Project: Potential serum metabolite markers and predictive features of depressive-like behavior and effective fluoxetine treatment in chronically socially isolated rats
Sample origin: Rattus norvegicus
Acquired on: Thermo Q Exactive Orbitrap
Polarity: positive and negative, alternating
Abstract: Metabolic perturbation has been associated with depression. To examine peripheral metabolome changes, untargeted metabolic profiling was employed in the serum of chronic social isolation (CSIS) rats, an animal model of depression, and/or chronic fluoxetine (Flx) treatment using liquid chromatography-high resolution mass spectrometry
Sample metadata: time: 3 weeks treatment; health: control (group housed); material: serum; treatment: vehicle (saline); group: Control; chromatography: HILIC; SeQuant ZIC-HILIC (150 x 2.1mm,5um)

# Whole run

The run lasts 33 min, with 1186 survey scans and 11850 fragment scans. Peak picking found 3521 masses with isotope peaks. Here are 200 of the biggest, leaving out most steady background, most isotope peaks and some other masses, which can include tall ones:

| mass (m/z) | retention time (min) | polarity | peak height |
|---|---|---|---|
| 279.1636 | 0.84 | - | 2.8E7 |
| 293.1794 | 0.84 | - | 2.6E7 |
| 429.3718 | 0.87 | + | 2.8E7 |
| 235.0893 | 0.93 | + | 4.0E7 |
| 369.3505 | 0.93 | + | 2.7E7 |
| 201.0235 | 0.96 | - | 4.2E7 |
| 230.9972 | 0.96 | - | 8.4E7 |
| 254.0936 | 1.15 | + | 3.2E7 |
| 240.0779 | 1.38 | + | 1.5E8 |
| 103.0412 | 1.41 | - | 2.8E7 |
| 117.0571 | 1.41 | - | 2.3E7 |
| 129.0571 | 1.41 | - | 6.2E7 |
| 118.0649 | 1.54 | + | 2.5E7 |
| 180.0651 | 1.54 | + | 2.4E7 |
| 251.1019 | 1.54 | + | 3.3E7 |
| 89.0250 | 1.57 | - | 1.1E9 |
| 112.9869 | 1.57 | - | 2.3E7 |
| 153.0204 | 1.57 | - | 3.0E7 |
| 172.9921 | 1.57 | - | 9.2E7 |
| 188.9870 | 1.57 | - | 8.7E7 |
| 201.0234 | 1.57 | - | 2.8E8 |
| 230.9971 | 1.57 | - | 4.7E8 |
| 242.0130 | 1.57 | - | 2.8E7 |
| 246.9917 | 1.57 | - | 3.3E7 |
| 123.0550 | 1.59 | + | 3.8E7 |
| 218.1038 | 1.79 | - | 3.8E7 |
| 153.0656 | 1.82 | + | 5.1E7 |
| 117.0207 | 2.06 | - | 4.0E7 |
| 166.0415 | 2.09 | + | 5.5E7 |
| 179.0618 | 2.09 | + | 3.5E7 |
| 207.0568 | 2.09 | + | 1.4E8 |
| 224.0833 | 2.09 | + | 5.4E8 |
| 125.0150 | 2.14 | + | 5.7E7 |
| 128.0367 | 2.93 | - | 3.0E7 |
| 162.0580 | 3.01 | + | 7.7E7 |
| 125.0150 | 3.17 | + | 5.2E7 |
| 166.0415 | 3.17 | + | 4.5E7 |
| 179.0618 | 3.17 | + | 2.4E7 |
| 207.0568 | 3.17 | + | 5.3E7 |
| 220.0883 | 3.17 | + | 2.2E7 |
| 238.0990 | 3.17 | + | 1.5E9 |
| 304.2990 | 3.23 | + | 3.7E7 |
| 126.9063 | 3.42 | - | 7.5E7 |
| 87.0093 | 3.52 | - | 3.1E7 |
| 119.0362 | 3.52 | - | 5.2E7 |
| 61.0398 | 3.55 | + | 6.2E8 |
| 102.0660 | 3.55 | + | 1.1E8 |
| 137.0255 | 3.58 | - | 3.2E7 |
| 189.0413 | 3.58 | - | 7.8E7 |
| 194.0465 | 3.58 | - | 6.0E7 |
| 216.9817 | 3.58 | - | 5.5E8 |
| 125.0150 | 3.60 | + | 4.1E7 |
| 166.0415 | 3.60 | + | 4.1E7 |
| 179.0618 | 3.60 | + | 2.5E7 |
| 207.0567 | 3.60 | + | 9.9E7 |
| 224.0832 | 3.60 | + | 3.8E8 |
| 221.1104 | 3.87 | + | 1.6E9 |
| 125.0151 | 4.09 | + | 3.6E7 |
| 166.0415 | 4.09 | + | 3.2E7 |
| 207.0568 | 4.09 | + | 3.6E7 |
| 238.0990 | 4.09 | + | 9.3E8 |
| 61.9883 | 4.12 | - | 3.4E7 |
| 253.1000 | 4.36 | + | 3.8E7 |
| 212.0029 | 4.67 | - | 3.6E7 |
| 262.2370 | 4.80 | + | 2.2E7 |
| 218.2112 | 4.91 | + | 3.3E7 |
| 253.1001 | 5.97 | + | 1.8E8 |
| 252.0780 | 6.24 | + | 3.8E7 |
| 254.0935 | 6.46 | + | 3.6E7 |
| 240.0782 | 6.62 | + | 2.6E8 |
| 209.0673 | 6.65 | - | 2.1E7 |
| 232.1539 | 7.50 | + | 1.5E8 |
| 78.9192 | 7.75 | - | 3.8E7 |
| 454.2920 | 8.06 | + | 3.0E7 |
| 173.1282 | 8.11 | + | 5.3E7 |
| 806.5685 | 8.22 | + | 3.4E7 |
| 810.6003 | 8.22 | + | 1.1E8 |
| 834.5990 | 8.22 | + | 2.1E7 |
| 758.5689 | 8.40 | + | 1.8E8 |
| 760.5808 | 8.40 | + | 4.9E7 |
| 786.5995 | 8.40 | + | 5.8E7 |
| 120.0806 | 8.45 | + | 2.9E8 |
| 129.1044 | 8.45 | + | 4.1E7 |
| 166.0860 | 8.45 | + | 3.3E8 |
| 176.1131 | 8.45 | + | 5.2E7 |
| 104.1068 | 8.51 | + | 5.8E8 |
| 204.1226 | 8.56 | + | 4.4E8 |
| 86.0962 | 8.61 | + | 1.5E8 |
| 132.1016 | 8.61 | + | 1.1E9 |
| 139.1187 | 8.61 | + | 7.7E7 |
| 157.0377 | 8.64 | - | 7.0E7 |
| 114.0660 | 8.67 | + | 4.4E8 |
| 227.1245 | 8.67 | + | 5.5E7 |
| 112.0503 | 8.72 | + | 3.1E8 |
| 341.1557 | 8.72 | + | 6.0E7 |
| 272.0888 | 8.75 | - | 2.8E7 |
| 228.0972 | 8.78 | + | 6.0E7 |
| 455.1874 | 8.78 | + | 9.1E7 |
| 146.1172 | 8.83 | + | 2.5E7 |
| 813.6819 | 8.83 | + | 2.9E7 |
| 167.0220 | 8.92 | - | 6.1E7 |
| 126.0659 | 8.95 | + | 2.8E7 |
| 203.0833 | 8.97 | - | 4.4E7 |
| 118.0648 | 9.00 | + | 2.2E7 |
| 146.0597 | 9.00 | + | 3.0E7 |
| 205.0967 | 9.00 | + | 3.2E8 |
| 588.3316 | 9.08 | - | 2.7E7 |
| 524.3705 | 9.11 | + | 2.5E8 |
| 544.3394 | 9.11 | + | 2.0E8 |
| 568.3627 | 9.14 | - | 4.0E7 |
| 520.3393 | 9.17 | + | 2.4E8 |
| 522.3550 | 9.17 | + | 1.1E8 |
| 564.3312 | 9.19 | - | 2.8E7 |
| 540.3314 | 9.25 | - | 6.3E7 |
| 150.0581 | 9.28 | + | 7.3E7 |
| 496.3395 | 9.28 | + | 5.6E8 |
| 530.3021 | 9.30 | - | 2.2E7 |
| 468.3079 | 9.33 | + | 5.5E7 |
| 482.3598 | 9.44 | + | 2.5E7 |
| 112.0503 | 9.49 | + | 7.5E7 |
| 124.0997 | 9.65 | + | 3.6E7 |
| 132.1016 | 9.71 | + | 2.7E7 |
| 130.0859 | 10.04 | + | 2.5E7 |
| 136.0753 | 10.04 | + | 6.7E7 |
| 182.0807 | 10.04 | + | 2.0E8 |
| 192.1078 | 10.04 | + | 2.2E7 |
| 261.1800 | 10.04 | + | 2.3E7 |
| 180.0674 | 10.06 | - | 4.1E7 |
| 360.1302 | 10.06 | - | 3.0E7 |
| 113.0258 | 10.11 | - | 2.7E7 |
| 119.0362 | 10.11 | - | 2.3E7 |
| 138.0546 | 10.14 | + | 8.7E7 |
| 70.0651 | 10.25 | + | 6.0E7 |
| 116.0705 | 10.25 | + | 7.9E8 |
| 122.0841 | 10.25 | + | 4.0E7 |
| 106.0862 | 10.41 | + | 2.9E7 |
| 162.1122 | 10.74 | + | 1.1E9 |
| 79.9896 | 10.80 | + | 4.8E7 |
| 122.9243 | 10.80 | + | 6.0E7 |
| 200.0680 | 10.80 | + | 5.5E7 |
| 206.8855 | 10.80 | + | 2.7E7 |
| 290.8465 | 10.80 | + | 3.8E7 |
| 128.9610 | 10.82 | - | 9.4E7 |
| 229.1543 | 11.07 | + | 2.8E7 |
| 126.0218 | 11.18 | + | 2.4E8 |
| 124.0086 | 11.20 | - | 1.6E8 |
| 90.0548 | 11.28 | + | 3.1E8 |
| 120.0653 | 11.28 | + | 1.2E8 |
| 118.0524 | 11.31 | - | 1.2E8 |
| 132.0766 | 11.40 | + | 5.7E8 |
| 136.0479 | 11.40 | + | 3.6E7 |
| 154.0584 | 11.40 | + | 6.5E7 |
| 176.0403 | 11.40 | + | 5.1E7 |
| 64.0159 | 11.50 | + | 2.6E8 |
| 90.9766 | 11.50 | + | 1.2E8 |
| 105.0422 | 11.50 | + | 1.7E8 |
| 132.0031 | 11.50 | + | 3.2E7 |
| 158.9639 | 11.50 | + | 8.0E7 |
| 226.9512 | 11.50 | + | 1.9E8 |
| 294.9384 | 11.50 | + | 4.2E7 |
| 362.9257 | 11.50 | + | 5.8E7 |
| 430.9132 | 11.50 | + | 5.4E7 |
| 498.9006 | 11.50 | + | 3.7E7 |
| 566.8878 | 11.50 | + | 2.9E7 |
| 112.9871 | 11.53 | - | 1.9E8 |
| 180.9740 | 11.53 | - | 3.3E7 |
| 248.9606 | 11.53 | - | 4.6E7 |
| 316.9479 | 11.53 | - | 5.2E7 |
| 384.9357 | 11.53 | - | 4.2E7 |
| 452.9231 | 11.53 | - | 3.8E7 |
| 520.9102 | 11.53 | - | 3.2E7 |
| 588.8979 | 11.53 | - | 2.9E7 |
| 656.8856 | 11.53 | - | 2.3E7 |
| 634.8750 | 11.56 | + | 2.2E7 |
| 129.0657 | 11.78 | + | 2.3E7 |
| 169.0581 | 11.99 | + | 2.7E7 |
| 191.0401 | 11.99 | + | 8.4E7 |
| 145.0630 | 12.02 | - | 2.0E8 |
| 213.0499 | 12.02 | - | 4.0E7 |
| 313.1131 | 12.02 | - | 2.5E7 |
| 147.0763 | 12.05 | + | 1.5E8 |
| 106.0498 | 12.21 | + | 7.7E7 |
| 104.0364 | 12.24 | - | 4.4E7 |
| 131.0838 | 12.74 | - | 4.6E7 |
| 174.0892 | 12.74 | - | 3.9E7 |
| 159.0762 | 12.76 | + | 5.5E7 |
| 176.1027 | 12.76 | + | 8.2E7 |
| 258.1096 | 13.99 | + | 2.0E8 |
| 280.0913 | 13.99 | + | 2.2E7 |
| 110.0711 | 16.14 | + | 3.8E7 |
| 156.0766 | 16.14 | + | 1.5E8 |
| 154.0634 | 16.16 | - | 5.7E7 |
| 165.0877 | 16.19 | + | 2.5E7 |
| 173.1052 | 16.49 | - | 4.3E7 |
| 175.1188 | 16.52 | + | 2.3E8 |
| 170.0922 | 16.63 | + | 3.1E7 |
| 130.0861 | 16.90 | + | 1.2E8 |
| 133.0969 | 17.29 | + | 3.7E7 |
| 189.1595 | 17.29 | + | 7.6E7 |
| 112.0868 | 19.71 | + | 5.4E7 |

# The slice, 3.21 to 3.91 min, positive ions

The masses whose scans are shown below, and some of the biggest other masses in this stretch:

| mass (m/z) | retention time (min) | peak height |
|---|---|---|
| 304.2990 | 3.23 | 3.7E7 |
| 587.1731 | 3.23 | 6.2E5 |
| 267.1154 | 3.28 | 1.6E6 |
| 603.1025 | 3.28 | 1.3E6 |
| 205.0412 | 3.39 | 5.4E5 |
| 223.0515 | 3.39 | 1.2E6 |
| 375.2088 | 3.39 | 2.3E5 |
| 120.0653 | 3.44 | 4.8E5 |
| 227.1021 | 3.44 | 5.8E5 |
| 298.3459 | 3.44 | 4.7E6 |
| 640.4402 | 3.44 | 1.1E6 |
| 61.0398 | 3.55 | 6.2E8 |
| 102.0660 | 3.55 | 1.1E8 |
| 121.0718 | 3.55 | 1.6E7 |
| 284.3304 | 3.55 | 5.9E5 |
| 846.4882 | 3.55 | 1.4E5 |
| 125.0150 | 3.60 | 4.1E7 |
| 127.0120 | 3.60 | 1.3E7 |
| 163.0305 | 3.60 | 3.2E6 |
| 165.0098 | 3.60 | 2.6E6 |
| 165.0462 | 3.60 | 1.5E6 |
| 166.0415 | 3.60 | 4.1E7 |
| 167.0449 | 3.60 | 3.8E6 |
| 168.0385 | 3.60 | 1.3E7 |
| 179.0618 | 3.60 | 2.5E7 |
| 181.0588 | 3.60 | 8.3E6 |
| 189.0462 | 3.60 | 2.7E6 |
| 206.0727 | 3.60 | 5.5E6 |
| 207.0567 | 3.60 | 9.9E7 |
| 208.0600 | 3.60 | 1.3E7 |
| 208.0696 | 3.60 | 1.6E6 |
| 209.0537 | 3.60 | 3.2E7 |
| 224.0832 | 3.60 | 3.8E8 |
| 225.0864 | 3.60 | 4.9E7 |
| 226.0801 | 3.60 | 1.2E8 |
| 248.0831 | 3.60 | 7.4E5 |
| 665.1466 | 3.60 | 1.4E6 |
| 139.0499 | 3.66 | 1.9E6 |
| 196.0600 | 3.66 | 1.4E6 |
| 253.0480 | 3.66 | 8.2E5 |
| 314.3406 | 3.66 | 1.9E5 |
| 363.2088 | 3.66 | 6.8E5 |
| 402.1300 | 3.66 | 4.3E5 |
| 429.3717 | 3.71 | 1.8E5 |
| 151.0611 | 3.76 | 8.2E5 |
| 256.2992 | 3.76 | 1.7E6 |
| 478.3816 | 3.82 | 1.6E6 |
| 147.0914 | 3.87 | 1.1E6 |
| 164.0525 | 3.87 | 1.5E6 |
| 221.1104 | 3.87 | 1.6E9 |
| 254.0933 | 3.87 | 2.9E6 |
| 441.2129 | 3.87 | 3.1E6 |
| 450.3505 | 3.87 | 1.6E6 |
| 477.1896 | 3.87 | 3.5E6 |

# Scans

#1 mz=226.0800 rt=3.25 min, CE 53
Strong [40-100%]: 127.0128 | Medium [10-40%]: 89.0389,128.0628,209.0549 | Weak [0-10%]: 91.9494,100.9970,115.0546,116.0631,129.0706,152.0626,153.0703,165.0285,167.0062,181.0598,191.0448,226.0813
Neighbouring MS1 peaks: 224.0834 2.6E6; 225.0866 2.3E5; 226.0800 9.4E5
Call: Tentative composition C12H15ClNO+. The selected precursor is its M+2 isotope peak.

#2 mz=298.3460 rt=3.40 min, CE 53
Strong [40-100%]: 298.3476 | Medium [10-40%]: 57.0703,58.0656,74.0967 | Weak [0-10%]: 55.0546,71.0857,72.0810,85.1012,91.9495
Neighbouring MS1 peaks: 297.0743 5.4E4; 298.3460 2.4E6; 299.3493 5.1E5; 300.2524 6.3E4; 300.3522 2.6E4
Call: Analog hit: cetrimonium | CCCCCCCCCCCCCCCC[N+](C)(C)C | [M]+ | delta +14.0157 | +CH2. That gives C20H44N+. Most simply one more CH2 (methylated form or homolog), position undetermined.
Peak assignments: 298.3476 C20H44N+ (precursor) | 85.1012 C6H13+ | 74.0967 C4H12N+ | 72.0810 C4H10N+ | 71.0857 C5H11+ | 58.0656 C3H8N+ | 57.0703 C4H9+ | 55.0546 C4H7+

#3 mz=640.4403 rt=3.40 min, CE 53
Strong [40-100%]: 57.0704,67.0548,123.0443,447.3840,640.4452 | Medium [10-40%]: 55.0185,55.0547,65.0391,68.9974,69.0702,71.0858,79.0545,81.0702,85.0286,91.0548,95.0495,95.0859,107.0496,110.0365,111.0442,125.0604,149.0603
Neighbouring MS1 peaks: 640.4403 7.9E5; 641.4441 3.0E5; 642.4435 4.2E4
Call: Likely formula C35H58O9 ([M+NH4]+, ion C35H62NO9+). Confidence 0.93.
Peak assignments: 640.4452 C35H62NO9+ (precursor) | 447.3840 C29H51O3+ | 149.0603 C9H9O2+ | 125.0604 C7H9O2+ | 123.0443 C7H7O2+ | 111.0442 C6H7O2+ | 110.0365 C6H6O2+• | 107.0496 C7H7O+ | 95.0859 C7H11+ | 95.0495 C6H7O+ | 91.0548 C7H7+ | 85.0286 C4H5O2+ | 81.0702 C6H9+ | 79.0545 C6H7+ | 71.0858 C5H11+ | 69.0702 C5H9+ | 68.9974 C3HO2+ | 67.0548 C5H7+ | 65.0391 C5H5+ | 57.0704 C4H9+ | 55.0547 C4H7+ | 55.0185 C3H3O+
Chance of each structure for C35H58O9 [M+NH4]+: CCCCCCCCCCCCCCCCCCCCCC(=O)Cc1cc(O)cc(OC2OC(C(=O)O)C(O)C(O)C2O)c1 (in silico) (0.22) | none of these (0.78)

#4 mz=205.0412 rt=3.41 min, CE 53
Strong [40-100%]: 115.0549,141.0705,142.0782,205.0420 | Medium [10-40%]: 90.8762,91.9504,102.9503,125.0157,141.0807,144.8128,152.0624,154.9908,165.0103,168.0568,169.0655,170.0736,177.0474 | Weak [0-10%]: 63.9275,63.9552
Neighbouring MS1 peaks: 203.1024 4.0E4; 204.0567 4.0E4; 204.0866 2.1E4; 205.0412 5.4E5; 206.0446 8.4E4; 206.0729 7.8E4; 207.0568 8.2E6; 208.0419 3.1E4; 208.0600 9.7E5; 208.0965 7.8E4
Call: The ion is C12H10ClO+. Confidence 0.99.
Peak assignments: 205.0420 C12H10ClO+ (precursor) | 177.0474 C11H10Cl+ | 170.0736 C12H10O+• | 169.0655 C12H9O+ | 165.0103 C9H6ClO+ | 152.0624 C12H8+• | 142.0782 C11H10+• | 141.0705 C11H9+ | 125.0157 C7H6Cl+ | 115.0549 C9H7+

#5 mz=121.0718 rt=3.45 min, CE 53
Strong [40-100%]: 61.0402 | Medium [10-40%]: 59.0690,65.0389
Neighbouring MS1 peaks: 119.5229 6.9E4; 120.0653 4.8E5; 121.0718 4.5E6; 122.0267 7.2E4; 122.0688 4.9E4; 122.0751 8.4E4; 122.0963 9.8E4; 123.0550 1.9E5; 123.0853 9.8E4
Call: The ion is C2H9N4O2+. Confidence 1.00.

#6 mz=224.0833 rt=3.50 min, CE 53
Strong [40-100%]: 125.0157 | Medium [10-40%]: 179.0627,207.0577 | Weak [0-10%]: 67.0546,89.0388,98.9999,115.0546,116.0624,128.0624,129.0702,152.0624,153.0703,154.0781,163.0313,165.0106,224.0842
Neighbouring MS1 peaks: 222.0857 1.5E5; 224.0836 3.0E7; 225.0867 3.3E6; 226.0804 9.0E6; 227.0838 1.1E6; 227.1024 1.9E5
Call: Tentative: Norketamine (C12H14ClNO, [M+H]+), c1cccc(C2(N)CCCCC2=O)c1Cl, or a close isomer. (Benzene and substituted derivatives).
Peak assignments: 224.0842 C12H15ClNO+ (precursor) | 207.0577 C12H12ClO+ | 179.0627 C11H12Cl+ | 165.0106 C9H6ClO+ | 163.0313 C10H8Cl+ | 129.0702 C10H9+ | 125.0157 C7H6Cl+ | 115.0546 C9H7+ | 67.0546 C5H7+

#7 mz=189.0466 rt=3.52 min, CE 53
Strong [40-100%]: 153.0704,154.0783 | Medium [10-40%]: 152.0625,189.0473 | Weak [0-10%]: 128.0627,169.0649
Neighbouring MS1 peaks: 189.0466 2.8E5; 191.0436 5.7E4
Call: The ion is C12H10Cl+. Confidence 0.99.
Peak assignments: 189.0473 C12H10Cl+ (precursor) | 154.0783 C12H10+• | 153.0704 C12H9+
Chance of each structure: 1-(8-chloronaphthalen-1-yl)ethanol, CC(O)c1cccc2cccc(Cl)c12 as [M+H-H2O]+ (0.14) | Clc1ccc(-c2ccccc2)cc1 as [M+H]+ (0.05) | none of these (0.81)

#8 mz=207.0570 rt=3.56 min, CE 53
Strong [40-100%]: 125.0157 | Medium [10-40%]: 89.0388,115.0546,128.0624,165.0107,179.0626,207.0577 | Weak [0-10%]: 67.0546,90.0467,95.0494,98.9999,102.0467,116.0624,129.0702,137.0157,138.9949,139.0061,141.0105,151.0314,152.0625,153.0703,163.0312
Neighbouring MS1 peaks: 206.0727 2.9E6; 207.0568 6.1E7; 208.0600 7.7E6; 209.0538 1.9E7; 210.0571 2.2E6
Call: Elutes with scan 6, and together they fit one molecule, C12H14ClNO, as [M+H]+ there and [M+H-NH3]+ here. So this ion is probably C12H12ClO+.
Peak assignments: 207.0577 C12H12ClO+ (precursor) | 179.0626 C11H12Cl+ | 165.0107 C9H6ClO+ | 163.0312 C10H8Cl+ | 153.0703 C12H9+ | 151.0314 C9H8Cl+ | 141.0105 C7H6ClO+ | 138.9949 C7H4ClO+ | 129.0702 C10H9+ | 128.0624 C10H8+• | 125.0157 C7H6Cl+ | 115.0546 C9H7+ | 98.9999 C5H4Cl+ | 95.0494 C6H7O+ | 89.0388 C7H5+ | 67.0546 C5H7+
Chance of each structure for C12H13ClO2 [M+H-H2O]+: 2-(2-chlorophenyl)-2-hydroxycyclohexan-1-one, O=C1CCCCC1(O)c1ccccc1Cl (0.15) | none of these (0.85)

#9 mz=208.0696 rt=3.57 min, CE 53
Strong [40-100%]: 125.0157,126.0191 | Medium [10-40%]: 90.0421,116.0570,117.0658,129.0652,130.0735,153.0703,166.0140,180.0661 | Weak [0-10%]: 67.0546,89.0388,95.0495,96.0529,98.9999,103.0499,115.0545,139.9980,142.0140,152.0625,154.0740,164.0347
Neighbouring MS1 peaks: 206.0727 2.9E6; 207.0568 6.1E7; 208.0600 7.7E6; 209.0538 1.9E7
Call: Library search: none. No confident formula. The spectrum may be mixed.

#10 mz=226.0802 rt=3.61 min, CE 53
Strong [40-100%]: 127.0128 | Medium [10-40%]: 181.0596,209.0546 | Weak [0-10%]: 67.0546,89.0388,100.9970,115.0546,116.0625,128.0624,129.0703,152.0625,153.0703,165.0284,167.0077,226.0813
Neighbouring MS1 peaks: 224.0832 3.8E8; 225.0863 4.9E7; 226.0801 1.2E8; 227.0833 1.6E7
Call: The ion is C12H15ClNO+. The selected precursor is its M+2 isotope peak.

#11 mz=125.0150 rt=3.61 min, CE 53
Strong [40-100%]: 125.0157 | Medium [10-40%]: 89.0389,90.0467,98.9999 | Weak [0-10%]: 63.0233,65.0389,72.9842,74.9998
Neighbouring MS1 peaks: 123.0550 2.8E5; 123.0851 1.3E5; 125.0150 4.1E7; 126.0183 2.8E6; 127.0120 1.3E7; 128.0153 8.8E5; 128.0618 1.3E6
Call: Appears at about the same time as scan 6, whose fragments include this mass, so it may be a piece broken off in the ion source. From this scan alone: The ion is C7H6Cl+. Confidence 0.99.
Peak assignments: 125.0157 C7H6Cl+ (precursor) | 98.9999 C5H4Cl+ | 90.0467 C7H6+• | 89.0389 C7H5+ | 74.9998 C3H4Cl+ | 72.9842 C3H2Cl+ | 65.0389 C5H5+ | 63.0233 C5H3+

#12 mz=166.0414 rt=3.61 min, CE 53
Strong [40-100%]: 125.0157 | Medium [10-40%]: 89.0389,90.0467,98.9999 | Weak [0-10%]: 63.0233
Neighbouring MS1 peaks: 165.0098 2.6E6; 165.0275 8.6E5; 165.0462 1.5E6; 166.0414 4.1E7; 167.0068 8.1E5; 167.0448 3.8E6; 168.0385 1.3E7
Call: The ion is C9H9ClN+. Confidence 0.99. Likely class: Benzene and substituted derivatives.
Peak assignments: 125.0157 C7H6Cl+ | 98.9999 C5H4Cl+ | 90.0467 C7H6+• | 89.0389 C7H5+

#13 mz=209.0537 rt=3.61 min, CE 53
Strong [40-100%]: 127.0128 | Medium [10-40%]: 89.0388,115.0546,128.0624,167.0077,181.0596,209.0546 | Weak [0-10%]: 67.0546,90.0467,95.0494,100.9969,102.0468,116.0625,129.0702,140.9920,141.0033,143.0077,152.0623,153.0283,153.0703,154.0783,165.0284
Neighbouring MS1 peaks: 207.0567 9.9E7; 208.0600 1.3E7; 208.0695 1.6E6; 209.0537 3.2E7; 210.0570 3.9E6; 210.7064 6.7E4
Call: The ion is C12H12ClO+. The selected precursor is its M+2 isotope peak.

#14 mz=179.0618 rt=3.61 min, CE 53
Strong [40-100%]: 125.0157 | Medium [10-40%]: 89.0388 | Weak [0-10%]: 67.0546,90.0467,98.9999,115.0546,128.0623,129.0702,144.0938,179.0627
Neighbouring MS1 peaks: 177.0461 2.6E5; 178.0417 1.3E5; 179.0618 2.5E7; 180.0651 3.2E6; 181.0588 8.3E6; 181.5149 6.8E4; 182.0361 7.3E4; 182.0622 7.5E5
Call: The ion is C11H12Cl+. Confidence 0.99. Likely class: Benzene and substituted derivatives.
Peak assignments: 179.0627 C11H12Cl+ (precursor) | 129.0702 C10H9+ | 125.0157 C7H6Cl+ | 115.0546 C9H7+ | 98.9999 C5H4Cl+ | 89.0388 C7H5+

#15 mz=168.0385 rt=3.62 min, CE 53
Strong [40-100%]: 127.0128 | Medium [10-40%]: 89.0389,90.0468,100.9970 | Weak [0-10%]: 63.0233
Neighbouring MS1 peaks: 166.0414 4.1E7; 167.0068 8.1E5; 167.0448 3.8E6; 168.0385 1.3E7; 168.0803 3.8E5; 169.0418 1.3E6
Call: The ion is C9H9ClN+. The selected precursor is its M+2 isotope peak.

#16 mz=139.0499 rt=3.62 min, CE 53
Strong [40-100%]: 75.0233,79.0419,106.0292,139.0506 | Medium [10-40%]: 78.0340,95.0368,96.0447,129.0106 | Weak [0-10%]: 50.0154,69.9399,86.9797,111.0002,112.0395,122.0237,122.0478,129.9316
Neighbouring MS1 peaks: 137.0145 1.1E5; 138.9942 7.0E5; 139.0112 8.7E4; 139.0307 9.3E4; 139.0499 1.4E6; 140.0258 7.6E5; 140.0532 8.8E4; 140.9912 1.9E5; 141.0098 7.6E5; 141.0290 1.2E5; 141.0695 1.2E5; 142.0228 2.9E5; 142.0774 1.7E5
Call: [M+H]+ of C6H6N2O2; best candidate, uncertain: Nicotinamide N-oxide, NC(=O)c1ccc[n+]([O-])c1. Confidence 0.64.
Peak assignments: 139.0506 C6H7N2O2+ (precursor) | 122.0478 C6H6N2O+• | 122.0237 C6H4NO2+ | 112.0395 C5H6NO2+ | 96.0447 C5H6NO+ | 95.0368 C5H5NO+• | 79.0419 C5H5N+• | 78.0340 C5H4N+
Chance of each structure for C6H6N2O2 [M+H]+: Nicotinamide N-oxide, NC(=O)c1ccc[n+]([O-])c1 (0.64) | para-Benzoquinone dioxime, ON=C1C=CC(=NO)C=C1 (0.04) | none of these (0.32)

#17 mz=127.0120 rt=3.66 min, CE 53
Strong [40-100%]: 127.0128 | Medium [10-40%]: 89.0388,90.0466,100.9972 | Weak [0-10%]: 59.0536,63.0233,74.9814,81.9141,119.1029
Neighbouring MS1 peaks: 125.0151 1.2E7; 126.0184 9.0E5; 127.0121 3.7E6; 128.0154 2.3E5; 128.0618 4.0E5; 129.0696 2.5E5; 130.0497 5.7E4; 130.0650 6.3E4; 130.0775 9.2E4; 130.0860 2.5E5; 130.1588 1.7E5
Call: The ion is C7H6Cl+. The selected precursor is its M+2 isotope peak. Confidence 0.95.

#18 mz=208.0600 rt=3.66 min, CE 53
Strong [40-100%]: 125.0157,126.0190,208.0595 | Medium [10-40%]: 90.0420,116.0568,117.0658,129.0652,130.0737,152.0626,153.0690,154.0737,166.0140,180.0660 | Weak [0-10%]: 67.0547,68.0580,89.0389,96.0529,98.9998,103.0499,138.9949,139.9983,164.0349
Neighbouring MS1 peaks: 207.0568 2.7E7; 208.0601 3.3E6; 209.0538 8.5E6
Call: The ion is C12H12ClO+. The selected precursor is its M+1 isotope peak.

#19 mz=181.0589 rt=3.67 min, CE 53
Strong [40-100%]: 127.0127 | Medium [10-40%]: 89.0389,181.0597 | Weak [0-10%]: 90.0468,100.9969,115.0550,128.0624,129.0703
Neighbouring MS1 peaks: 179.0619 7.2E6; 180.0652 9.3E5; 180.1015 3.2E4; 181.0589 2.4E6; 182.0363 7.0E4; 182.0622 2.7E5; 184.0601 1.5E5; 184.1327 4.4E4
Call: The ion is C11H12Cl+. The selected precursor is its M+2 isotope peak.

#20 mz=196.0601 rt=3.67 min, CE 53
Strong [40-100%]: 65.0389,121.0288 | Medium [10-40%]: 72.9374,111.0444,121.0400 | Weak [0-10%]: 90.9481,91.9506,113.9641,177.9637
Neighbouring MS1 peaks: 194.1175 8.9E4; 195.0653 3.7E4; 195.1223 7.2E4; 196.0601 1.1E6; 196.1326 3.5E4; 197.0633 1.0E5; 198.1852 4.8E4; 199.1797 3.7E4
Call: The ion is C9H10NO4+. Confidence 1.00.
Peak assignments: 121.0288 C7H5O2+ | 111.0444 C6H7O2+ | 65.0389 C5H5+

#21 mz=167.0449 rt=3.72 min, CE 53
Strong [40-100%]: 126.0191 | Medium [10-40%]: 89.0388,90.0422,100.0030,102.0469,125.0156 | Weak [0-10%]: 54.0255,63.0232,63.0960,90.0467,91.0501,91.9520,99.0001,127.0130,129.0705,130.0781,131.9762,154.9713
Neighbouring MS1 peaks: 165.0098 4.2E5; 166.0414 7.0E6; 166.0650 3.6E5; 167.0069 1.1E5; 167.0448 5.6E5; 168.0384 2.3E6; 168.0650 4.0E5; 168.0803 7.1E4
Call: The ion is C9H9ClN+. The selected precursor is its M+1 isotope peak.

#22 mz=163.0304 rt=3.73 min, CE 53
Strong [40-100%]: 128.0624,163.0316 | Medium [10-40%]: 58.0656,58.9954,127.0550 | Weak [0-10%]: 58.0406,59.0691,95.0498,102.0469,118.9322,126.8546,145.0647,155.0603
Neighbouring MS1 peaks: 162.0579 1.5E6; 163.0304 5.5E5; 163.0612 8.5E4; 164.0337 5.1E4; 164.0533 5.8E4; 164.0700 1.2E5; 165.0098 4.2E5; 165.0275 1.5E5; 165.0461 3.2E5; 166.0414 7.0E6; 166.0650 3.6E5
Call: Tentative composition C10H8Cl+. This scan alone may not settle the call. Confidence 0.77.
Peak assignments: 163.0316 C10H8Cl+ (precursor) | 128.0624 C10H8+• | 127.0550 C10H7+
Chance of each structure for C10H7Cl [M+H]+: 1-chloro-4-cyclobut-2-yn-1-ylbenzene, Clc1ccc(C2C#CC2)cc1 (0.09) | 3-chloro-2H-naphthalene, ClC1=C=c2ccccc2=CC1 (0.04) | 2-chloro-1H-naphthalene, ClC1=CC=C2C=C=CC=C2C1 (0.04) | none of these (0.83)

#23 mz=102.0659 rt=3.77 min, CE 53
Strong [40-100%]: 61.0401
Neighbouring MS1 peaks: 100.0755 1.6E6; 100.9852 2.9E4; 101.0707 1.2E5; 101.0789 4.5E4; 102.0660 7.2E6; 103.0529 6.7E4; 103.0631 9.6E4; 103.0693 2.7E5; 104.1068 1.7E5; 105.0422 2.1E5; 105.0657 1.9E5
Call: The ion is C3H8N3O+. This scan alone may not settle the call. Confidence 0.98.

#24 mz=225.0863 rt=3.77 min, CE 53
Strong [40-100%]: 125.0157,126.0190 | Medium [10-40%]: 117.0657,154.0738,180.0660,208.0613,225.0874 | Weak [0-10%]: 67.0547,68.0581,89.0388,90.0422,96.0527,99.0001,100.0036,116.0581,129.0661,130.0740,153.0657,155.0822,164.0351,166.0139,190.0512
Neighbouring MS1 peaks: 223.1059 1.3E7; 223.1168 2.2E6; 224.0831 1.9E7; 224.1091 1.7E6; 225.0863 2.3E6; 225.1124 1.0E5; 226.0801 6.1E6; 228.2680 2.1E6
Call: The ion is C12H15ClNO+. The selected precursor is its M+1 isotope peak.

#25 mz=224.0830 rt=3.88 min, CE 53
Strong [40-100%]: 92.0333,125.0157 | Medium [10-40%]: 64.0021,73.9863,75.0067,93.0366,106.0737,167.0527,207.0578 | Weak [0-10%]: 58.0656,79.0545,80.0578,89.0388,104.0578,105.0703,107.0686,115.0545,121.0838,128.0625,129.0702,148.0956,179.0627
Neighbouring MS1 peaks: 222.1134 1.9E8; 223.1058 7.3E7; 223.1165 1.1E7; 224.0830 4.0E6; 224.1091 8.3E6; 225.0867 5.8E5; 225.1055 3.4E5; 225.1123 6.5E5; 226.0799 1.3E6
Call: Tentative composition C12H15ClNO+. The spectrum may be mixed.

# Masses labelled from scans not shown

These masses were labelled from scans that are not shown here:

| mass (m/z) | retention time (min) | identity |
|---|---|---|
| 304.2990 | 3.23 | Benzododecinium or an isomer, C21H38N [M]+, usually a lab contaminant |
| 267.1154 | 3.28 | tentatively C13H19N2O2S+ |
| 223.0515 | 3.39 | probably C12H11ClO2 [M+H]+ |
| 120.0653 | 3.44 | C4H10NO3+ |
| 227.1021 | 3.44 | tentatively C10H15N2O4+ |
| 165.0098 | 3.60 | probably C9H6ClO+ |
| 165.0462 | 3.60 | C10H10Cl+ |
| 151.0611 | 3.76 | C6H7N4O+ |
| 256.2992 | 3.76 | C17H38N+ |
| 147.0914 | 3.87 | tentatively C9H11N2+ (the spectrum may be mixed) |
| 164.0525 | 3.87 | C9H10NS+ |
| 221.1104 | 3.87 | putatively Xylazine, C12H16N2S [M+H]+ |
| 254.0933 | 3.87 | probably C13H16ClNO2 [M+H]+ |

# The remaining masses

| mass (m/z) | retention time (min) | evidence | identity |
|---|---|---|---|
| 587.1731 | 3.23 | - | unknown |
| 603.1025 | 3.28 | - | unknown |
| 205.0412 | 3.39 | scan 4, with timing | probably [M+H-H2O]+ of the molecule that gives 223.0515 (C12H11ClO2) |
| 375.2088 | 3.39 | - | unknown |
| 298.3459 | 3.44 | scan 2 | C20H44N+ |
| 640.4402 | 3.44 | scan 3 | probably C35H58O9 [M+NH4]+ |
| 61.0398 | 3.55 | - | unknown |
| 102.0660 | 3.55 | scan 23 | probably C3H8N3O+ |
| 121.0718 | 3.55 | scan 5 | C2H9N4O2+ |
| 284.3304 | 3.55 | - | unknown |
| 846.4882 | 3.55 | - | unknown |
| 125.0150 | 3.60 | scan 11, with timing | C7H6Cl+, probably an in-source fragment of the molecule that gives 224.0832 (tentatively Norketamine or an isomer) |
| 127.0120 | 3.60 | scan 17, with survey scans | probably an isotope peak of 125.0150 |
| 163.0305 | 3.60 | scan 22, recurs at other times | tentatively C10H8Cl+ (perhaps background, or a peak's tail) |
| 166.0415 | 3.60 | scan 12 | C9H9ClN+ |
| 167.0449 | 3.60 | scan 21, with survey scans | probably an isotope peak of 166.0415 |
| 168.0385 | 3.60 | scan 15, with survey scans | probably an isotope peak of 166.0415 |
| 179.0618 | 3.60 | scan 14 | C11H12Cl+ |
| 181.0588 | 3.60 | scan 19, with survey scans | probably an isotope peak of 179.0618 |
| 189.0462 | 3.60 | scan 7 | C12H10Cl+ |
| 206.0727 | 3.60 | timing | probably [M+H-H2O]+ of the molecule that gives 224.0832 (tentatively Norketamine or an isomer) |
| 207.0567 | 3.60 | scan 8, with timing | probably [M+H-NH3]+ of the molecule that gives 224.0832 (tentatively Norketamine or an isomer) |
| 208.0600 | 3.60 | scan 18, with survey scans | probably an isotope peak of 207.0567 |
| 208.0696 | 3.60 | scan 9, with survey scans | probably an isotope peak of 206.0727 |
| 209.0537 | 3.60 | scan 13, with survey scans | probably an isotope peak of 207.0567 |
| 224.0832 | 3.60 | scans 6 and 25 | tentatively Norketamine or an isomer, C12H14ClNO [M+H]+ |
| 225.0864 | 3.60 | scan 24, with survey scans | probably an isotope peak of 224.0832 |
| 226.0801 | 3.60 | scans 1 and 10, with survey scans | probably an isotope peak of 224.0832 |
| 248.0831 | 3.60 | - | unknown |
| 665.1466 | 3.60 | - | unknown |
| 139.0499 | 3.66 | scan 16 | tentatively Nicotinamide N-oxide, C6H6N2O2 [M+H]+ |
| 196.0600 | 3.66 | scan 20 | C9H10NO4+ |
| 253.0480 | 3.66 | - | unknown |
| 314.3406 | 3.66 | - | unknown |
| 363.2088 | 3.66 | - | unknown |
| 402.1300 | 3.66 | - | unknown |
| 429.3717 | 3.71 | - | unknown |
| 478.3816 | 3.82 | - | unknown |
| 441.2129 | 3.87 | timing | probably [2M+H]+ of the molecule that gives 221.1104 (putatively Xylazine) |
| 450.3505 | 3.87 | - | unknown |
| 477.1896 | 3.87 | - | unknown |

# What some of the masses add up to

- At 3.39 min, 2 masses probably come from one molecule, C12H11ClO2: 223.0515 [M+H]+ and 205.0412 [M+H-H2O]+.
- At 3.60 min, 4 masses probably come from one molecule, tentatively Norketamine or an isomer (C12H14ClNO): 224.0832 [M+H]+, 206.0727 [M+H-H2O]+, 207.0567 [M+H-NH3]+ and 125.0150 fragment.
- At 3.87 min, 2 masses probably come from one molecule, putatively Xylazine (C12H16N2S): 221.1104 [M+H]+ and 441.2129 [2M+H]+.